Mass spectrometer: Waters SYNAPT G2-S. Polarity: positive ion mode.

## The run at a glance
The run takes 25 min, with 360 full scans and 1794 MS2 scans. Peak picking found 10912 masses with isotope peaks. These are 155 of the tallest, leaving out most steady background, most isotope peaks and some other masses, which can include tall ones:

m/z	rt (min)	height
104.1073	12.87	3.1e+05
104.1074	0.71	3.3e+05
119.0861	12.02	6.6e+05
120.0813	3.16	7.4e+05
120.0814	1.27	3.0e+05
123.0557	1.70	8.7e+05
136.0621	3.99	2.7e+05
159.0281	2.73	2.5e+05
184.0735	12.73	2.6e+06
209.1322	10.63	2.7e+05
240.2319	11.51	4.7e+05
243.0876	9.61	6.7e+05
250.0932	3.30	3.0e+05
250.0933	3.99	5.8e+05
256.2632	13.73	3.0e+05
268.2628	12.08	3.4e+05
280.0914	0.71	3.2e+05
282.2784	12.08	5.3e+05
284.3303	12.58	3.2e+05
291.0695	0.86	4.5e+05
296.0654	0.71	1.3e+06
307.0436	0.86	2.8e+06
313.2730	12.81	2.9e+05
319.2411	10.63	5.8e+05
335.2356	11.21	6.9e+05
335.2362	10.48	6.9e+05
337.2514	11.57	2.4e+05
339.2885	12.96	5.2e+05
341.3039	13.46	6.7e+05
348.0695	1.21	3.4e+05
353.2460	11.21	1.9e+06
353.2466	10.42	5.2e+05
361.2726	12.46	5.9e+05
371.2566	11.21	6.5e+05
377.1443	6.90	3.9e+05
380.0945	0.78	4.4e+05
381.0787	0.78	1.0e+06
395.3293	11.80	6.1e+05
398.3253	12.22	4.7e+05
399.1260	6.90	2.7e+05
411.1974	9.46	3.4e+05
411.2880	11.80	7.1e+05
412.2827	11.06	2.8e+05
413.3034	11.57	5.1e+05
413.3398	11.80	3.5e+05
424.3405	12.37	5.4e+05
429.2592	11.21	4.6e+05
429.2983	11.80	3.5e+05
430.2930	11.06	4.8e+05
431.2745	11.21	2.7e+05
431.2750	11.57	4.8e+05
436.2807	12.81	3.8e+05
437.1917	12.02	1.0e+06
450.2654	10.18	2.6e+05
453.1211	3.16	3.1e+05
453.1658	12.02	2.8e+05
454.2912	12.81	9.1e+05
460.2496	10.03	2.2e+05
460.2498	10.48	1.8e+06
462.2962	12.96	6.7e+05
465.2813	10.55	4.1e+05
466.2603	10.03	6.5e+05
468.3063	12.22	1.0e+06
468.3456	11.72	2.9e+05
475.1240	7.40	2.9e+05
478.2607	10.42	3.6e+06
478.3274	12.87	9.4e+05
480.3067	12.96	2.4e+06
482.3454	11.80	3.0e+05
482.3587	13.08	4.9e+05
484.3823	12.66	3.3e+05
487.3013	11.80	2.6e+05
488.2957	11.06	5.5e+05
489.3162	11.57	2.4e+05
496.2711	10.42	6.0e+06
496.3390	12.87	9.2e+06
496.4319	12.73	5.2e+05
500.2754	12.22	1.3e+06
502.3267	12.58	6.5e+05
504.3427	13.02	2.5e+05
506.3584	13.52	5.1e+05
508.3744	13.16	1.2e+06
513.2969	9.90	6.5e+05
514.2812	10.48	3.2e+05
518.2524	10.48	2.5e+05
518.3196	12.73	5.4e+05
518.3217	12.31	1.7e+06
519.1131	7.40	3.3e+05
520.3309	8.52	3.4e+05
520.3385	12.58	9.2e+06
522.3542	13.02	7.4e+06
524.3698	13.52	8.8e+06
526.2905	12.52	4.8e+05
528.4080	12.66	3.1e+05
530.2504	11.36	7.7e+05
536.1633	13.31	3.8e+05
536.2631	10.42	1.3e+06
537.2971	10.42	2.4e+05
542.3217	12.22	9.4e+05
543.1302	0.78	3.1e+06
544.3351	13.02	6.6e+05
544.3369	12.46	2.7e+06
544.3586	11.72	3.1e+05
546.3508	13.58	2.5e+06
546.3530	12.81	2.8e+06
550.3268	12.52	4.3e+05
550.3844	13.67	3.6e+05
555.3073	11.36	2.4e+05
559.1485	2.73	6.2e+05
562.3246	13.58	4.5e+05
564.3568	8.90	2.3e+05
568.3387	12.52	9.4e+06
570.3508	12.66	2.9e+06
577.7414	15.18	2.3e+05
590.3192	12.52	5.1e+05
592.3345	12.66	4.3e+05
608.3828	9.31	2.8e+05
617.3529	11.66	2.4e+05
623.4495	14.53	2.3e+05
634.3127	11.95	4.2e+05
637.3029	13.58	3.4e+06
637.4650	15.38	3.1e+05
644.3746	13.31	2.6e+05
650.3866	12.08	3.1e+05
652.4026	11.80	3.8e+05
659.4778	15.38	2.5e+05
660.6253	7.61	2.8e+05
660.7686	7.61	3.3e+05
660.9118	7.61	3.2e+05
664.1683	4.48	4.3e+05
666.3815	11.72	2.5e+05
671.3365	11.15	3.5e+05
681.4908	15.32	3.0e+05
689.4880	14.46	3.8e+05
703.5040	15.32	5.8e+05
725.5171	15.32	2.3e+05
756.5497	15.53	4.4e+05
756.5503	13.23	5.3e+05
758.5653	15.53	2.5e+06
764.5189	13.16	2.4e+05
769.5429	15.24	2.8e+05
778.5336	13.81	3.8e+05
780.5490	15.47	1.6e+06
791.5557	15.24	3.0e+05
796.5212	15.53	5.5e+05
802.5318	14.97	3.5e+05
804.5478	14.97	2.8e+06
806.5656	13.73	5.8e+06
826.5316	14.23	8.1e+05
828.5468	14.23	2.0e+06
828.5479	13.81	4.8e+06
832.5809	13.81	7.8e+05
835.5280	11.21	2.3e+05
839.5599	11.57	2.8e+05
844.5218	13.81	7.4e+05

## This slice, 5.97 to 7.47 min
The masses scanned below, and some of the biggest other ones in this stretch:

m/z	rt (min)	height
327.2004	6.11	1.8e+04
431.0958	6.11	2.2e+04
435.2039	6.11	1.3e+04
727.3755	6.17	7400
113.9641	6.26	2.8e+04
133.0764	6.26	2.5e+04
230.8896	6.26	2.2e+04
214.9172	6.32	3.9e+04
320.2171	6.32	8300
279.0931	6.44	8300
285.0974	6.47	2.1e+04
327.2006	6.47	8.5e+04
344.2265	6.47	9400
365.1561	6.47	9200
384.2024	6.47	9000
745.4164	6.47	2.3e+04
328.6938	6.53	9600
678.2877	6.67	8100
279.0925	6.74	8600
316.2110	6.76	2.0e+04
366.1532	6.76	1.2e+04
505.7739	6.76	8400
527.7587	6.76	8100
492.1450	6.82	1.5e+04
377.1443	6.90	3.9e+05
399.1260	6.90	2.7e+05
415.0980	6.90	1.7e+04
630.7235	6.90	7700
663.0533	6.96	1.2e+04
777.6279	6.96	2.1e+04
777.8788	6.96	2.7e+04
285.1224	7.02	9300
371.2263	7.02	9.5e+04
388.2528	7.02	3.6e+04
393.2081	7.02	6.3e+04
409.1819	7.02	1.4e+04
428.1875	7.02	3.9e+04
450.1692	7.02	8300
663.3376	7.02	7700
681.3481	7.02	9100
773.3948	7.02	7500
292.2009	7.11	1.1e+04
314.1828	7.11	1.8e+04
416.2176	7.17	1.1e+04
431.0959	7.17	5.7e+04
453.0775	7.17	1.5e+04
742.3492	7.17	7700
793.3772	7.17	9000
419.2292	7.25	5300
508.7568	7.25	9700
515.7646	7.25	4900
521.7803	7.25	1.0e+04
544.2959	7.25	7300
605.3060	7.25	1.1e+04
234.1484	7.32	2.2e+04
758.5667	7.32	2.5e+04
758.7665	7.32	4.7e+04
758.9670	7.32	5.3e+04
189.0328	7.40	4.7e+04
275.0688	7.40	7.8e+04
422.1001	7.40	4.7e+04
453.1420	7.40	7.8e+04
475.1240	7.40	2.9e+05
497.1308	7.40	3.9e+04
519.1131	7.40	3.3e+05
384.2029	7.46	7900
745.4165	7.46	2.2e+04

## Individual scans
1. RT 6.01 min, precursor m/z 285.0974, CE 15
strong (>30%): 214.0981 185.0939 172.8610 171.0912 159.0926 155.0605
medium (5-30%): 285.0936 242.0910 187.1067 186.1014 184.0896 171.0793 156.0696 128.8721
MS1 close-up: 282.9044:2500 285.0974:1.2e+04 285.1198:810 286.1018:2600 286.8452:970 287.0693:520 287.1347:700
Fragments with one fitting formula: 171.0912 C11H11N2+, 159.0926 C10H11N2+. Commonly read as 159.0926 (tryptophan immonium), though other structures fit. Candidate ion formulas, none certain: C14H13N4O3+, score 0.26.

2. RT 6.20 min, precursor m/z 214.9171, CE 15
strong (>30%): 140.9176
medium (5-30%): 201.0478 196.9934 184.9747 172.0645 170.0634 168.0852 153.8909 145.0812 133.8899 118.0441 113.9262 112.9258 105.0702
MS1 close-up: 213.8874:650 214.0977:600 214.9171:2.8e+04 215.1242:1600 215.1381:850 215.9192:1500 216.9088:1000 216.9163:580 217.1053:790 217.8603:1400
Mass differences fit C2H2O3 to 140.9176.

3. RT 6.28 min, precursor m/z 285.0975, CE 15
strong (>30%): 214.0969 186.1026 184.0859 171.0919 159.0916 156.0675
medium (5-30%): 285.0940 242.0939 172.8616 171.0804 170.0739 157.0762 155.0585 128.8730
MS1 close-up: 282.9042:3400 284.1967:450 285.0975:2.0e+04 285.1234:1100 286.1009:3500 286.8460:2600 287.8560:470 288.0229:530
Mass differences fit HNCO to 242.0939. Fragments with one fitting formula: 171.0919 C11H11N2+, 159.0916 C10H11N2+, 157.0762 C10H9N2+. Commonly read as 159.0916 (tryptophan immonium), though other structures fit.

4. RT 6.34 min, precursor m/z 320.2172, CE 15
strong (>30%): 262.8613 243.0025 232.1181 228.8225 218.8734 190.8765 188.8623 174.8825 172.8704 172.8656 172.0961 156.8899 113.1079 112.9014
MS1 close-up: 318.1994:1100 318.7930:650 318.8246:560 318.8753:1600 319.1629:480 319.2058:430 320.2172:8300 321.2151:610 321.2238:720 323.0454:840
Fragments with one fitting formula: 113.1079 C6H13N2+.

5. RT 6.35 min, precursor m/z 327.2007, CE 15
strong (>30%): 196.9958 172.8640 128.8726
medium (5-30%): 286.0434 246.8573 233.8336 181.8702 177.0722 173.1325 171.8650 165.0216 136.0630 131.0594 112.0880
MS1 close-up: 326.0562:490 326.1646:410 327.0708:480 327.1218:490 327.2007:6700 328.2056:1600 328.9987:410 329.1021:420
Not annotated. The spectrum may be mixed.

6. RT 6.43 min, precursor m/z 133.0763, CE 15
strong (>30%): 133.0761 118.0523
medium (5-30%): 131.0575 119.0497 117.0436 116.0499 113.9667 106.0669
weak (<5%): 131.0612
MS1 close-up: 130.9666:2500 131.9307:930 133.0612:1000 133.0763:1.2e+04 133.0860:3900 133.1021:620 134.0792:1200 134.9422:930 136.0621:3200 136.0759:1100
Tentative composition C8H9N2+. This spectrum alone may not be enough to confirm it.

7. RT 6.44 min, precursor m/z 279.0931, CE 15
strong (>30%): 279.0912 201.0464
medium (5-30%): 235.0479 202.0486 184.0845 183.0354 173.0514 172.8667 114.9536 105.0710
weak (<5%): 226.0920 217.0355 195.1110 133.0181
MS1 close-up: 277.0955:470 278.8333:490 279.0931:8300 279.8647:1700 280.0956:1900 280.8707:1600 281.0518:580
Tentatively Triphenylphosphine oxide, O=P(c1ccccc1)(c1ccccc1)c1ccccc1 (C18H15OP, [M+H]+). Likely class: Benzene and substituted derivatives.
Peaks: 201.0464: C12H10OP+ loss of C6H6 | 279.0912: precursor
Chance of each structure for C18H15OP [M+H]+: 58% Triphenylphosphine oxide, O=P(c1ccccc1)(c1ccccc1)c1ccccc1 | 42% not listed

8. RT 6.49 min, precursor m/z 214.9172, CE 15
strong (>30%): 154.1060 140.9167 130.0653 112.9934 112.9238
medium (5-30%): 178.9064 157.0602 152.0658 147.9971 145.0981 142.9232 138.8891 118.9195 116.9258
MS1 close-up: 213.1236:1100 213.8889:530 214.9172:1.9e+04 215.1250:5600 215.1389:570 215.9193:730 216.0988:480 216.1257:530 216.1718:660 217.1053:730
No confident match or formula.

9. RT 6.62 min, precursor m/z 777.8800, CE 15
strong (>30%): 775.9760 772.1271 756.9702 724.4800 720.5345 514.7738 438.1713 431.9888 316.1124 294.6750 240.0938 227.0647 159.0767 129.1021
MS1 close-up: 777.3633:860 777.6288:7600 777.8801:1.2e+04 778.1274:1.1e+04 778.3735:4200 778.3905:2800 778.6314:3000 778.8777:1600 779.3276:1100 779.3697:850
Fragments with one fitting formula: 159.0767 C6H11N2O3+. The spectrum may be mixed.

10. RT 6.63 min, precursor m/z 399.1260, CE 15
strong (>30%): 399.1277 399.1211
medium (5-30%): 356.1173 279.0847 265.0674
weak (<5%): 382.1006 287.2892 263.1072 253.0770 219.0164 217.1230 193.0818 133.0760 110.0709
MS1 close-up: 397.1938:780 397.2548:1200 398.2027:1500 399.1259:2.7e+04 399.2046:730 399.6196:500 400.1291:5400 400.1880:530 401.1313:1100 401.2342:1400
Mass differences fit NH3 to 382.1006. Fragments with one fitting formula: 133.0760 C8H9N2+, 110.0709 C5H8N3+. Commonly read as 110.0709 (histidine immonium), though other structures fit.

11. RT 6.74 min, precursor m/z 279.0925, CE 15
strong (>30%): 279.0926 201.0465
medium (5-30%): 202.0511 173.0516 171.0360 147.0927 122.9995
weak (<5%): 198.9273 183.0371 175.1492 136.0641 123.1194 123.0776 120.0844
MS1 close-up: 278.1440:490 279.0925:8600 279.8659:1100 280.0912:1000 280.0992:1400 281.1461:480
Tentatively Triphenylphosphine oxide, O=P(c1ccccc1)(c1ccccc1)c1ccccc1 (C18H15OP, [M+H]+). Likely class: Benzene and substituted derivatives. This scan alone may not settle the call.
Peaks: 122.9995: C6H4OP+ | 201.0465: C12H10OP+ loss of C6H6 | 279.0926: precursor
Chance of each structure for C18H15OP [M+H]+: 54% Triphenylphosphine oxide, O=P(c1ccccc1)(c1ccccc1)c1ccccc1 | 46% not listed

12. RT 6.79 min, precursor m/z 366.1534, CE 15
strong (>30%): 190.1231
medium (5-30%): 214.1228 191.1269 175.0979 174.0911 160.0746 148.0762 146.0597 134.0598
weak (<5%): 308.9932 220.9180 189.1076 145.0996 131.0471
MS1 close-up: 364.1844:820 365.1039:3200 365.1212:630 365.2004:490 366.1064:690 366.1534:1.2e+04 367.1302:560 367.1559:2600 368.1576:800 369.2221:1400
[M+H]+ of C18H23NO7; a weak lead is CC(C)CC1=CC2C(OC(=O)C3OC(O)(CO)C(O)C3O)=CN=C2C=C1 or something close to it.
Peaks: 134.0598: C8H8NO+ | 146.0597: C9H8NO+ | 148.0762: C9H10NO+ | 174.0911: C11H12NO+ | 175.0979: C8H15O4+ | 190.1231: C12H16NO+ | 214.1228: C14H16NO+

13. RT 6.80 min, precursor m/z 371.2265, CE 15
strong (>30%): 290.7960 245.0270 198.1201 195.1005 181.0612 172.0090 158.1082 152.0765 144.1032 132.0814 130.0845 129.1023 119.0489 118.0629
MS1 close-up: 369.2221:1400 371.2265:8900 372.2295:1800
Fragments with one fitting formula: 132.0814 C9H10N+.

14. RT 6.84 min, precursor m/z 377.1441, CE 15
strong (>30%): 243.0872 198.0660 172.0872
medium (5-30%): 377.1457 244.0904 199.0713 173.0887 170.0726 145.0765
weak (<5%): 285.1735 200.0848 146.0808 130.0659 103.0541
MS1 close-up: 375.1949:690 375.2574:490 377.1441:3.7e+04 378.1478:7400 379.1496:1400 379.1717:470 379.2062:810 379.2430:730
Riboflavin, Cc1cc2nc3c(=O)[nH]c(=O)nc-3n(CC(O)C(O)C(O)CO)c2cc1C or a close isomer (C17H20N4O6, [M+H]+). Likely class: Pteridines and derivatives.
Peaks: 145.0765: C9H9N2+ | 170.0726: C10H8N3+ | 172.0872: C10H10N3+ | 198.0660: C11H8N3O+ | 377.1457: precursor
Chance of each structure for C17H20N4O6 [M+H]+: 44% Riboflavin, Cc1cc2nc3c(=O)[nH]c(=O)nc-3n(CC(O)C(O)C(O)CO)c2cc1C | 56% not listed

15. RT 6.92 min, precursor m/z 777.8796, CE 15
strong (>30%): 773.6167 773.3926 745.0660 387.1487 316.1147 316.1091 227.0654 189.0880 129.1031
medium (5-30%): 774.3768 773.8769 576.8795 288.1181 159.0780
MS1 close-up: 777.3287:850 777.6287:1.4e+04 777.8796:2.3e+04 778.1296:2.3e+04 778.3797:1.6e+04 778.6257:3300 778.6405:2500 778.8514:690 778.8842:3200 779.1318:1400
Reads as multiply charged ion. Another ion of the same compound would help confirm this. The spectrum may be mixed.

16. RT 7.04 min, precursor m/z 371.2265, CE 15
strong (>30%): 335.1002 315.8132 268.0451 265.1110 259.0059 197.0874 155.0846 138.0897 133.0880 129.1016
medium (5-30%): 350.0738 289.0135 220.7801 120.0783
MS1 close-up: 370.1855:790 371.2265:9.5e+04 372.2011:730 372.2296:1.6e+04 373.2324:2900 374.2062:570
No confident match or formula.

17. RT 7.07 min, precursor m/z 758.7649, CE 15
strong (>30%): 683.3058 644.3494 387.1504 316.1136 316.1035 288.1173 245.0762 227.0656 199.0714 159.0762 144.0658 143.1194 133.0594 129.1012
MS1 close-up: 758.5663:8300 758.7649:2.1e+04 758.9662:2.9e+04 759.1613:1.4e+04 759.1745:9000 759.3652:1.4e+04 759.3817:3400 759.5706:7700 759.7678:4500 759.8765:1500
Fragments with one fitting formula: 159.0762 C6H11N2O3+, 144.0658 C6H10NO3+. The spectrum may be mixed.

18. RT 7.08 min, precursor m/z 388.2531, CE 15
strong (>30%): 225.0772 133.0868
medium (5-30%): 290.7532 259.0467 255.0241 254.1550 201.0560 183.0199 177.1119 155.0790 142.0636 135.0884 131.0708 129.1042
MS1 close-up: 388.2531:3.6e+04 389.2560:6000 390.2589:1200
Likely Octaethylene glycol, OCCOCCOCCOCCOCCOCCOCCOCCO (C16H34O9, [M+NH4]+). Some main peaks are unassigned, so the spectrum may be mixed.

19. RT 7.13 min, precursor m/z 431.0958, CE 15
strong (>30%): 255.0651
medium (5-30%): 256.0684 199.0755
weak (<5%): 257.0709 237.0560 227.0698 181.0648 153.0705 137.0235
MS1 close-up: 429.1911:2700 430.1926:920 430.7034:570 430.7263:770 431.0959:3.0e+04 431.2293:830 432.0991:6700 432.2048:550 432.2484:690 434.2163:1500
[M+H]+ of C21H18O10; a weak lead is daidzein-7-o-glucuronide, O=C(O)C1OC(Oc2ccc3c(=O)c(-c4ccc(O)cc4)coc3c2)C(O)C(O)C1O or something close to it.
Peaks: 137.0235: C7H5O3+ | 199.0755: C13H11O2+ | 255.0651: C15H11O4+
Chance of each structure for C21H18O10 [M+H]+: 39% daidzein-7-o-glucuronide, O=C(O)C1OC(Oc2ccc3c(=O)c(-c4ccc(O)cc4)coc3c2)C(O)C(O)C1O | 6% Daidzein 4'-O-glucuronide, O=C(O)C1OC(Oc2ccc(-c3coc4cc(O)ccc4c3=O)cc2)C(O)C(O)C1O | 55% not listed

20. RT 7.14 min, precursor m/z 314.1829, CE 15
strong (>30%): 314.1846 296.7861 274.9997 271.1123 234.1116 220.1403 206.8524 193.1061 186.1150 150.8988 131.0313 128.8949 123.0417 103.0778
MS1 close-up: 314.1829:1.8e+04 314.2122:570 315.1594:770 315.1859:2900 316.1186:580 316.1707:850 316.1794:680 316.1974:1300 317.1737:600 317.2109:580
Tentative composition C16H25N3NaO2+. Another ion of the same compound would help confirm this. Some main peaks are unassigned, so the spectrum may be mixed.

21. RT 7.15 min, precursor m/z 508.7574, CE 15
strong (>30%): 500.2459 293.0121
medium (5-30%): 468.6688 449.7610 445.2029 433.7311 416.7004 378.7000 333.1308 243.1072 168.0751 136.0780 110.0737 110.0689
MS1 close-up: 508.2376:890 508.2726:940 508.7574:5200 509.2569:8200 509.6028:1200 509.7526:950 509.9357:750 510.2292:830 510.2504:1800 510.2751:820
Not annotated. The spectrum may be mixed.

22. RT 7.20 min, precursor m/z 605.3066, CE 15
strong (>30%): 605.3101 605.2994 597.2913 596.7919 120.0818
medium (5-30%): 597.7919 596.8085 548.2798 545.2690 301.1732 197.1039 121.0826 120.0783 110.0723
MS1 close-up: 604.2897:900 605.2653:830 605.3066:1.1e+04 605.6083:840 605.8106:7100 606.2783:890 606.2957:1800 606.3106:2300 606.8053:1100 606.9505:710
Fragments with one fitting formula: 120.0818 C8H10N+. Commonly read as 120.0818 (phenylalanine immonium), though other structures fit. The spectrum may be mixed.

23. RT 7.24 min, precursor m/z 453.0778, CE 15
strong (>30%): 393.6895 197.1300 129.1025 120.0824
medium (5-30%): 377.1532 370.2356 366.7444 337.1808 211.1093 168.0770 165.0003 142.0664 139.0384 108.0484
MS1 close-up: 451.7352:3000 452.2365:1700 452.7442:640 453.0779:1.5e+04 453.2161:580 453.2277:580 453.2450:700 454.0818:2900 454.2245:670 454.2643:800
Appears at about the same time as scan 19, and the two masses fit one molecule, C21H18O10, as [M+H]+ there and [M+Na]+ here. From this scan alone: Fragments with one fitting formula: 168.0770 C7H10N3O2+, 129.1025 C6H13N2O+.

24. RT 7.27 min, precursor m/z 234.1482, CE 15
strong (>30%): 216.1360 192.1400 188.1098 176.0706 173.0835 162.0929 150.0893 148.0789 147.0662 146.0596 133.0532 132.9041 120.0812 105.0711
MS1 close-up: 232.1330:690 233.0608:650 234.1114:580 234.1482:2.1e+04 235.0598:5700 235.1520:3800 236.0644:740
The ion is C14H20NO2+. This scan alone may not settle the call.

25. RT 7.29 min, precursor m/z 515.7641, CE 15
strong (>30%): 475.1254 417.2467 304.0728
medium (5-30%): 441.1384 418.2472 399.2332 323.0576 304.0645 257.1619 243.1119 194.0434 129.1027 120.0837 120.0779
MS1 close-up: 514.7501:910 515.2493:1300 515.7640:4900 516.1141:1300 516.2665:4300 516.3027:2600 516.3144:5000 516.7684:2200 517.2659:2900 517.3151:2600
Fragments with one fitting formula: 129.1027 C6H13N2O+. The spectrum may be mixed.

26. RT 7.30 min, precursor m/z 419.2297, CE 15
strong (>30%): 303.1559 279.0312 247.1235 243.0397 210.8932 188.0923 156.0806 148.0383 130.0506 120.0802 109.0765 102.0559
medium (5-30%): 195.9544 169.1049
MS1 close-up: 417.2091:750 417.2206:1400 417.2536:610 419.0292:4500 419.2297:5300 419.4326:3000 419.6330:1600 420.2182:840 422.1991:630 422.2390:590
Fragments with one fitting formula: 156.0806 C11H10N+, 130.0506 C5H8NO3+, 109.0765 C6H9N2+, 102.0559 C4H8NO2+. The spectrum may be mixed.

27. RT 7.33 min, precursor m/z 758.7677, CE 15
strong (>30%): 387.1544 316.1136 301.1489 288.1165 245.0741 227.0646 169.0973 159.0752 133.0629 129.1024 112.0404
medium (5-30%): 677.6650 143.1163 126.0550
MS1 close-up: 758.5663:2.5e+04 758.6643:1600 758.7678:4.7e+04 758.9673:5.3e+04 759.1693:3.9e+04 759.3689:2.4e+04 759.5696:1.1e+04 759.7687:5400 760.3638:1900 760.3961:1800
Fragments with one fitting formula: 112.0404 C5H6NO2+. The spectrum may be mixed.

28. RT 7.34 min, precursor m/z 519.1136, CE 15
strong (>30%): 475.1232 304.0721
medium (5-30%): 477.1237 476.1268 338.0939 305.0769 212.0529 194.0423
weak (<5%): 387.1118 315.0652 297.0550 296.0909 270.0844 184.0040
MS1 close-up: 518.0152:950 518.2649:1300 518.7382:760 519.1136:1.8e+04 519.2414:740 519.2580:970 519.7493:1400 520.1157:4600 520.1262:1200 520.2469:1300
Likely iron adduct ion: FeC18H29N3O11+.

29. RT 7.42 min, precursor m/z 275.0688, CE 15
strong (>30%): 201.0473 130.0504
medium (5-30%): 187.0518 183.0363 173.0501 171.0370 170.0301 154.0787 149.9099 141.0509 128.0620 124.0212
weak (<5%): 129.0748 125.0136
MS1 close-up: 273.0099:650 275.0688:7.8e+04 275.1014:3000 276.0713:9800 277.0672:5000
Tentative composition C10H15N2O5S+. This scan alone may not settle the call.

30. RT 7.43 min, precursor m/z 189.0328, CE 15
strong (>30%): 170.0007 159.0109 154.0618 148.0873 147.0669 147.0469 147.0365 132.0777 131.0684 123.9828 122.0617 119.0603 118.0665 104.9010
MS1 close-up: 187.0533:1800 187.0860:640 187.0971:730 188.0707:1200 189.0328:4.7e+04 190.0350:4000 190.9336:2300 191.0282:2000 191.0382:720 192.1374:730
No confident match or formula.

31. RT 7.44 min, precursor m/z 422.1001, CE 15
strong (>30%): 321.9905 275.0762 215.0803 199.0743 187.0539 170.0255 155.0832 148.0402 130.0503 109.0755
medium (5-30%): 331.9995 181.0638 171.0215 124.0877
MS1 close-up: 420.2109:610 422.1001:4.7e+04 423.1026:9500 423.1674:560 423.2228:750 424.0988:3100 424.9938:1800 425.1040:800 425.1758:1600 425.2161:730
Fragments with one fitting formula: 130.0503 C5H8NO3+, 109.0755 C6H9N2+.

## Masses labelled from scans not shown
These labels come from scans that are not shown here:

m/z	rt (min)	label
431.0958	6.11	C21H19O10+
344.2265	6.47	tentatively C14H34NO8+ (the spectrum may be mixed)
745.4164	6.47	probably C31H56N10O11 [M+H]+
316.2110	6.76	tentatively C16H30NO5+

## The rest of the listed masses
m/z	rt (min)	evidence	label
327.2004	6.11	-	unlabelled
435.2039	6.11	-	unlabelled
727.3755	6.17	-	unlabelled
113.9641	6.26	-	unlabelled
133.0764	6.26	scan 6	tentatively C8H9N2+
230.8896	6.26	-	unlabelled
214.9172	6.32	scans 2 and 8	unlabelled
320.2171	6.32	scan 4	unlabelled
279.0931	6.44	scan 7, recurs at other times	tentatively Triphenylphosphine oxide, C18H15OP [M+H]+, usually a lab contaminant (perhaps background, or a peak's tail)
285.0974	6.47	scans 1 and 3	unlabelled
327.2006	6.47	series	probably a PEG-type polymer or detergent, in a series 44.026 Da apart in neutral mass
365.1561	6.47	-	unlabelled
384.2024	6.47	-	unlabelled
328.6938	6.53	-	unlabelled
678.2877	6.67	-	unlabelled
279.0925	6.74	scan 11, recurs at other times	tentatively Triphenylphosphine oxide, C18H15OP [M+H]+, usually a lab contaminant (perhaps background, or a peak's tail)
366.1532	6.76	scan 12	tentatively CC(C)CC1=CC2C(OC(=O)C3OC(O)(CO)C(O)C3O)=CN=C2C=C1 or an isomer, C18H23NO7 [M+H]+
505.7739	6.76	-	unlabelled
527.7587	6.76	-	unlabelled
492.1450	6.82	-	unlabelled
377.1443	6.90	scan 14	Riboflavin or an isomer, C17H20N4O6 [M+H]+
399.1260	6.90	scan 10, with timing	probably [M+Na]+ of the molecule that gives 377.1443 (Riboflavin or an isomer)
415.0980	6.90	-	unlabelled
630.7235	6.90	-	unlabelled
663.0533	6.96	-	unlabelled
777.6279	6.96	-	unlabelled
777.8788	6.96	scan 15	probably a multiply charged ion
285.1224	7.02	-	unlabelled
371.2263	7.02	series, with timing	probably [M+H]+ of the molecule that gives 388.2528 (likely Octaethylene glycol), usually a lab contaminant
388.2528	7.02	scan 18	likely Octaethylene glycol, C16H34O9 [M+NH4]+ (the spectrum may be mixed), usually a lab contaminant
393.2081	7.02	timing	probably [M+Na]+ of the molecule that gives 388.2528 (likely Octaethylene glycol), usually a lab contaminant
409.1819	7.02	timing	probably [M+K]+ of the molecule that gives 388.2528 (likely Octaethylene glycol), usually a lab contaminant
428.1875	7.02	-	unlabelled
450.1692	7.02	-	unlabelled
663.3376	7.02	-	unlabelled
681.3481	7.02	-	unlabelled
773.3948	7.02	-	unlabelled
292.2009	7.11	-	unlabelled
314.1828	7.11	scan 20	tentatively C16H25N3NaO2+ (the spectrum may be mixed)
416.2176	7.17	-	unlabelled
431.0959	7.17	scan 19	tentatively daidzein-7-o-glucuronide or an isomer, C21H18O10 [M+H]+
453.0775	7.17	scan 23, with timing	probably [M+Na]+ of the molecule that gives 431.0959 (tentatively daidzein-7-o-glucuronide or an isomer)
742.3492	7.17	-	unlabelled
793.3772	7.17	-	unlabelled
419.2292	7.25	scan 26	unlabelled
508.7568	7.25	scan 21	unlabelled
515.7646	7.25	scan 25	unlabelled
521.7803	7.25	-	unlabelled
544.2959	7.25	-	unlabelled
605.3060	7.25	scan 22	unlabelled
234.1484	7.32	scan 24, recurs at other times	probably C14H20NO2+ (perhaps background, or a peak's tail)
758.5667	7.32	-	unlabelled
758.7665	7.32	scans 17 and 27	unlabelled
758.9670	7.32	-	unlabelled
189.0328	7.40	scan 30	unlabelled
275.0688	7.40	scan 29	tentatively C10H15N2O5S+
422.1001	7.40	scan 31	unlabelled
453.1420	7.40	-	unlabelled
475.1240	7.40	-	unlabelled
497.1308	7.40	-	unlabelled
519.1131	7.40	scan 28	probably an iron adduct ion
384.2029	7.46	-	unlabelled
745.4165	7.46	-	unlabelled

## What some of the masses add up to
- At 6.90 min, 2 masses probably come from one molecule, Riboflavin or an isomer (C17H20N4O6): 377.1443 [M+H]+ and 399.1260 [M+Na]+.
- At 7.02 min, 4 masses probably come from one molecule, likely Octaethylene glycol (C16H34O9), usually a lab contaminant: 388.2528 [M+NH4]+, 371.2263 [M+H]+, 393.2081 [M+Na]+ and 409.1819 [M+K]+.
- At 7.17 min, 2 masses probably come from one molecule, tentatively daidzein-7-o-glucuronide or an isomer (C21H18O10): 431.0959 [M+H]+ and 453.0775 [M+Na]+.